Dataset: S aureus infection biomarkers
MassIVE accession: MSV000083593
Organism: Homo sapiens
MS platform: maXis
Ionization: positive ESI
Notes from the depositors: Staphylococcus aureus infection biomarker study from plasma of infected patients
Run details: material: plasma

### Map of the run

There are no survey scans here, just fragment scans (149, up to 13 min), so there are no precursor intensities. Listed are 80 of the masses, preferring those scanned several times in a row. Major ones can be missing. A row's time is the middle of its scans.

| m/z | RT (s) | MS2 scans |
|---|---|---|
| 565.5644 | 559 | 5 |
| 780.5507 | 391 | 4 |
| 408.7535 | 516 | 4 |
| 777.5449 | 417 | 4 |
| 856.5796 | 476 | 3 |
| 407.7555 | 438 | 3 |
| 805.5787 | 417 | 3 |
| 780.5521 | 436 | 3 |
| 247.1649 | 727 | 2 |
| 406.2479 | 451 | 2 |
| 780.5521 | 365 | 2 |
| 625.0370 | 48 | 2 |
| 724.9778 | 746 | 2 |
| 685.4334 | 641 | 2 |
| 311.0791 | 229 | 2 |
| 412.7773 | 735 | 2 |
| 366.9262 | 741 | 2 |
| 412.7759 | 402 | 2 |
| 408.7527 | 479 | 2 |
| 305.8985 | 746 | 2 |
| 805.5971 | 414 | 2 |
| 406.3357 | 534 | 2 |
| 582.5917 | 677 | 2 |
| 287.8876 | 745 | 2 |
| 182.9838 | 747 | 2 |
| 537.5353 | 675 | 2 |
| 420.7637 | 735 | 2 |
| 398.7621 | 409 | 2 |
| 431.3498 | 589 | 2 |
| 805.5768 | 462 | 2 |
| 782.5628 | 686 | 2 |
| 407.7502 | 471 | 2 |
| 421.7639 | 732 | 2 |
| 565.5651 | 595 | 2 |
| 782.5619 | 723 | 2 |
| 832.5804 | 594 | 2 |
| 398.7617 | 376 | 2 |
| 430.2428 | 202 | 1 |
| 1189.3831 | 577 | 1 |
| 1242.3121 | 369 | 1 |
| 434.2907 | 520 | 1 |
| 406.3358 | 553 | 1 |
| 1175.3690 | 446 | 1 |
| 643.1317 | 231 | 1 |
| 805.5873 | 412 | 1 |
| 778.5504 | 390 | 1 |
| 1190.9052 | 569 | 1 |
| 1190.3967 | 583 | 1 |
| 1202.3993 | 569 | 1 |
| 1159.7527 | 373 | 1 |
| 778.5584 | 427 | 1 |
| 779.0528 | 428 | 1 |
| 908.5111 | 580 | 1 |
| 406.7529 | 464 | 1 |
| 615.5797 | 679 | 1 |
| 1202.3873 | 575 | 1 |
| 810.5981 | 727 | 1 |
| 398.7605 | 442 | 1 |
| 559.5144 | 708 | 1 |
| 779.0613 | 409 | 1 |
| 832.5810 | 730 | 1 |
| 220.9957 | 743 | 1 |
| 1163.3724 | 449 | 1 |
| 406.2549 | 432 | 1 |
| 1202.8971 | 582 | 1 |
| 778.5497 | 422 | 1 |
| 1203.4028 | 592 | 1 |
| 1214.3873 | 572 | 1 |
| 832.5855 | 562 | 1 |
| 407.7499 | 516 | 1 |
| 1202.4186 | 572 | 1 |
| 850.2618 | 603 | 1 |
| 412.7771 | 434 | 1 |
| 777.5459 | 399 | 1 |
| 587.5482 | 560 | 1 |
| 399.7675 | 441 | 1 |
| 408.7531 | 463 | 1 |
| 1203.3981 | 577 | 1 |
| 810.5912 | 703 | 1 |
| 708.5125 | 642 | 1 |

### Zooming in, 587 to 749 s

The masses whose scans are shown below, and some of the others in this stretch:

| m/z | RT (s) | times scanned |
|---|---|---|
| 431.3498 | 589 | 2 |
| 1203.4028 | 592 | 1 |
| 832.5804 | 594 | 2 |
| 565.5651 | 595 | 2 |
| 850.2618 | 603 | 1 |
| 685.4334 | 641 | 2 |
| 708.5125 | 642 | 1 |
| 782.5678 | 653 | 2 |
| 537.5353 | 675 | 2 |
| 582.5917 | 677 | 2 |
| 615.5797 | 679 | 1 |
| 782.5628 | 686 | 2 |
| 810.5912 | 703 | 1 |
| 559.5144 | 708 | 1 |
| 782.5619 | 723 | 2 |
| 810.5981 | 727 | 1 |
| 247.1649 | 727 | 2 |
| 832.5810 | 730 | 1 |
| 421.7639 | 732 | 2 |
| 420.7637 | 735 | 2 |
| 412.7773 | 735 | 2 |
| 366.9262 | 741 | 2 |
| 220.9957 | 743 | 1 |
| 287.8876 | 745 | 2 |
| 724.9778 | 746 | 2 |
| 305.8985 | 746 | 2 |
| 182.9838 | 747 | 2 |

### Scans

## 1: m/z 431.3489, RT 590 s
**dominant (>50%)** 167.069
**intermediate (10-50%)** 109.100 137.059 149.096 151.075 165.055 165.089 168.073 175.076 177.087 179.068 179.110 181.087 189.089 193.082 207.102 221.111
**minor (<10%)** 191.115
Ion C28H47O3+, likely [M+H]+ of C28H46O3; structure open.
Candidates for C28H46O3 [M+H]+, with the chance of each: 0.11 CC1=C(C)C2=C(CCC(C)(CCCC(C)CCCC(C)CCCC(C)C)O2)C(=O)C1=O; 0.06 CC(=CCC1=C(O)C(C)=C(C)C(=O)C1=O)CCCC(C)CCCC(C)CCCC(C)C; 0.05 Cc1c(O)cc2c(c1C)OC(C)(CCCC(C)CCCC(C)CCCC(C)C)CC2=O; 0.03 Cc1c(O)cc2c(c1C=O)OC(C)(CCCC(C)CCCC(C)CCCC(C)C)CC2; 0.75 other
Peak assignments: 109.100: C8H13+; 137.059: C8H9O2+; 149.096: C10H13O+; 151.075: C9H11O2+; 165.055: C9H9O3+; 165.089: C10H13O2+; 167.069: C9H11O3+; 175.076: C11H11O2+; 189.089: C12H13O2+; 207.102: C12H15O3+

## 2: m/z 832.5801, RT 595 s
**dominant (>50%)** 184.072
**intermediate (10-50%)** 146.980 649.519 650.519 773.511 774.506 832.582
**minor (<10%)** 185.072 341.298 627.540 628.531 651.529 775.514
Tentative composition C46H84NNaO8P+. Likely class: Glycerophospholipids.
Peak assignments: 773.511: C43H75NaO8P+ (loss of C3H9N); 774.506: C42H74NNaO8P+ (loss of C4H10); 832.582: C46H84NNaO8P+ precursor

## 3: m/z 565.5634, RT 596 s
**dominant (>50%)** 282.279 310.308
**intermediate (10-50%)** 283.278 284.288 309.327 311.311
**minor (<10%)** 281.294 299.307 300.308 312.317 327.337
[M+H]+ of C36H72N2O2; probably N-[2-(hexadecanoylamino)ethyl]octadecanamide, CCCCCCCCCCCCCCCCCC(=O)NCCNC(=O)CCCCCCCCCCCCCCC or a near isomer. Likely class: Fatty Acyls.
Peak assignments: 281.294: C18H37N2+; 282.279: C18H36NO+; 299.307: C18H39N2O+; 309.327: C20H41N2+; 310.308: C20H40NO+; 327.337: C20H43N2O+

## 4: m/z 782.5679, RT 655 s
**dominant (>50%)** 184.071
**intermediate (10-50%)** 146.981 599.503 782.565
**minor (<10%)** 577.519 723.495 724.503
The ion is C42H82NNaO8P+. Likely class: Glycerophospholipids.
Peak assignments: 723.495: C39H73NaO8P+ (loss of C3H9N); 782.565: C42H82NNaO8P+ precursor

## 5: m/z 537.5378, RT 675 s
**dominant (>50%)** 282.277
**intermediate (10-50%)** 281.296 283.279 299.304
Tentatively N-[2-(hexadecanoylamino)ethyl]hexadecanamide, CCCCCCCCCCCCCCCC(=O)NCCNC(=O)CCCCCCCCCCCCCCC or a related isomer (C34H68N2O2, [M+H]+). Likely class: Fatty Acyls.
Peak assignments: 281.296: C18H37N2+; 282.277: C18H36NO+; 299.304: C18H39N2O+

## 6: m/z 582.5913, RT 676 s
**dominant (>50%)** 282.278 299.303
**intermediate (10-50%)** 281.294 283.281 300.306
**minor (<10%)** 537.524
[M+NH4]+ of C36H72N2O2; probably N-[2-(hexadecanoylamino)ethyl]octadecanamide, CCCCCCCCCCCCCCCCCC(=O)NCCNC(=O)CCCCCCCCCCCCCCC or a near isomer.
Peak assignments: 281.294: C18H37N2+; 282.278: C18H36NO+; 299.303: C18H39N2O+

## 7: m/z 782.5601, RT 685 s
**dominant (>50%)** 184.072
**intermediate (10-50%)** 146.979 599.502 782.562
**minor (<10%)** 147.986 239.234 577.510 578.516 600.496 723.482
The ion is C42H82NNaO8P+. Likely class: Glycerophospholipids.
Peak assignments: 600.496: C36H67NNaO4+; 782.562: C42H82NNaO8P+ precursor

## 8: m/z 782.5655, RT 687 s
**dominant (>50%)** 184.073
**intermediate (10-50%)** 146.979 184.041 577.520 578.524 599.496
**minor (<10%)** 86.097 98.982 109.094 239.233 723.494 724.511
The ion is C42H82NNaO8P+. Likely class: Glycerophospholipids.
Peak assignments: 86.097: C5H12N+; 723.494: C39H73NaO8P+ (loss of C3H9N)

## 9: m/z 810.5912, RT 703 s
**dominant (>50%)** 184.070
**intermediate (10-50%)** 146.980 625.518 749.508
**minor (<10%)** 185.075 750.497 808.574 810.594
Tentative composition C46H85NO8P+. A better scan would help confirm this.

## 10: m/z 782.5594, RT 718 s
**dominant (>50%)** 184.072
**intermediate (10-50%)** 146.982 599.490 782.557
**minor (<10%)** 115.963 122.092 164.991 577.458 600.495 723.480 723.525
Tentative composition C42H82NNaO8P+.
Peak assignments: 122.092: C6H13NNa+; 164.991: C2H7NaO5P+; 600.495: C36H67NNaO4+; 782.557: C42H82NNaO8P+ precursor

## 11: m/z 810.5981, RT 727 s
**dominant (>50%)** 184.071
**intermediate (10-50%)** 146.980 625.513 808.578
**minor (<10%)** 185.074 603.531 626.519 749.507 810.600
Ion C46H85NO8P+, likely [M+H]+ of C46H84NO8P; structure open. Likely class: Glycerophospholipids.
Peak assignments: 603.531: C39H71O4+; 810.600: C46H85NO8P+ precursor

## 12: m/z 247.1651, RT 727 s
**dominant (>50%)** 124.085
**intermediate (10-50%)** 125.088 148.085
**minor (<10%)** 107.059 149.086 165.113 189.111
Tentative composition C12H19N6+.
Peak assignments: 107.059: C6H7N2+; 124.085: C6H10N3+; 148.085: C8H10N3+ (loss of C4H9N3); 165.113: C8H13N4+ (loss of C4H6N2); 189.111: C10H13N4+ (loss of C2H6N2)

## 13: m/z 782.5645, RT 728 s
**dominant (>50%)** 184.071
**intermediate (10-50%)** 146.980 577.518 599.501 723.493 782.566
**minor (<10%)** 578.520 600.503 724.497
The ion is C42H82NNaO8P+. Likely class: Glycerophospholipids.
Peak assignments: 723.493: C39H73NaO8P+ (loss of C3H9N); 782.566: C42H82NNaO8P+ precursor

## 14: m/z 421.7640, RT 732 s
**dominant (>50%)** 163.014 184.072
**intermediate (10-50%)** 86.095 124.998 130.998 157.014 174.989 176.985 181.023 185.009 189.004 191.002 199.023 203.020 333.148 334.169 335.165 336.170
Low-mass fragments fit 86.095 C5H12N+.

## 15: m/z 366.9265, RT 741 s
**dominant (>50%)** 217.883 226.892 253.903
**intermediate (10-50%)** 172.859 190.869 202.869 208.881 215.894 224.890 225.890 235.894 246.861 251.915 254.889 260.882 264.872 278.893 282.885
Likely inorganic or metal-containing ion.

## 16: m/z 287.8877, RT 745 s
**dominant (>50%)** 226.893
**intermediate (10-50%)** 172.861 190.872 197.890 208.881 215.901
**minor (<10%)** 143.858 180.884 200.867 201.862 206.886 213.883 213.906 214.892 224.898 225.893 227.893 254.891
Likely inorganic or metal-containing ion.

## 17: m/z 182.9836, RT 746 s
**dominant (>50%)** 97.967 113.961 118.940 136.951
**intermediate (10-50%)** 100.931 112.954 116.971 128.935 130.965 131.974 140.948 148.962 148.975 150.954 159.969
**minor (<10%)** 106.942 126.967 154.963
Likely inorganic or metal-containing ion.

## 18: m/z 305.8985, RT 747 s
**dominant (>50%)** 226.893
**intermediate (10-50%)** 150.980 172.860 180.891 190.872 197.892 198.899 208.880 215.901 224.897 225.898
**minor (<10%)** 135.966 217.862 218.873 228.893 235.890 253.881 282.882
Likely inorganic or metal-containing ion.

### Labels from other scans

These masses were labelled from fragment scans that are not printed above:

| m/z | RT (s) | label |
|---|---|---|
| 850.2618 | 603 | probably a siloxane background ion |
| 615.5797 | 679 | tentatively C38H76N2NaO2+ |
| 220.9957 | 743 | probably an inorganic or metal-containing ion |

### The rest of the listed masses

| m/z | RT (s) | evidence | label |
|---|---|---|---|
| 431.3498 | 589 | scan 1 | probably C28H46O3 [M+H]+ |
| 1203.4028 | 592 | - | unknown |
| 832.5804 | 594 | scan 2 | tentatively C46H84NNaO8P+ |
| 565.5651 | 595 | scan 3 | likely N-[2-(hexadecanoylamino)ethyl]octadecanamide or an isomer, C36H72N2O2 [M+H]+, usually a lab contaminant |
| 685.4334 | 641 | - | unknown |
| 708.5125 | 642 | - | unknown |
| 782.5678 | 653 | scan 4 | C42H82NNaO8P+ |
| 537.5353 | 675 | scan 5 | tentatively N-[2-(hexadecanoylamino)ethyl]hexadecanamide or an isomer, C34H68N2O2 [M+H]+, usually a lab contaminant |
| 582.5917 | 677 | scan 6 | likely N-[2-(hexadecanoylamino)ethyl]octadecanamide or an isomer, C36H72N2O2 [M+NH4]+, usually a lab contaminant |
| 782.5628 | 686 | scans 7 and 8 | C42H82NNaO8P+ |
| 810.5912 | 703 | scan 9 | tentatively C46H85NO8P+ |
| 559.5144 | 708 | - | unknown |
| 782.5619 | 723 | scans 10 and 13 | tentatively C42H82NNaO8P+ |
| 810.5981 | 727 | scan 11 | probably C46H84NO8P [M+H]+ |
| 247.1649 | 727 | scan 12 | tentatively C12H19N6+ |
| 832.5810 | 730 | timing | probably [M+Na]+ of the molecule that gives 810.5981 (C46H84NO8P) |
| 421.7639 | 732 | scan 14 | unknown |
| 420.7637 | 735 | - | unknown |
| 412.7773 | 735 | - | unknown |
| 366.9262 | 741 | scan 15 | probably an inorganic or metal-containing ion |
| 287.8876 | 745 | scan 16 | probably an inorganic or metal-containing ion |
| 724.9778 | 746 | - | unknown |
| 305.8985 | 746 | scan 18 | probably an inorganic or metal-containing ion |
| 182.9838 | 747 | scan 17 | probably an inorganic or metal-containing ion |

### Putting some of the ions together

- At 727 s, 2 masses probably come from one molecule, C46H84NO8P: 810.5981 [M+H]+ and 832.5810 [M+Na]+.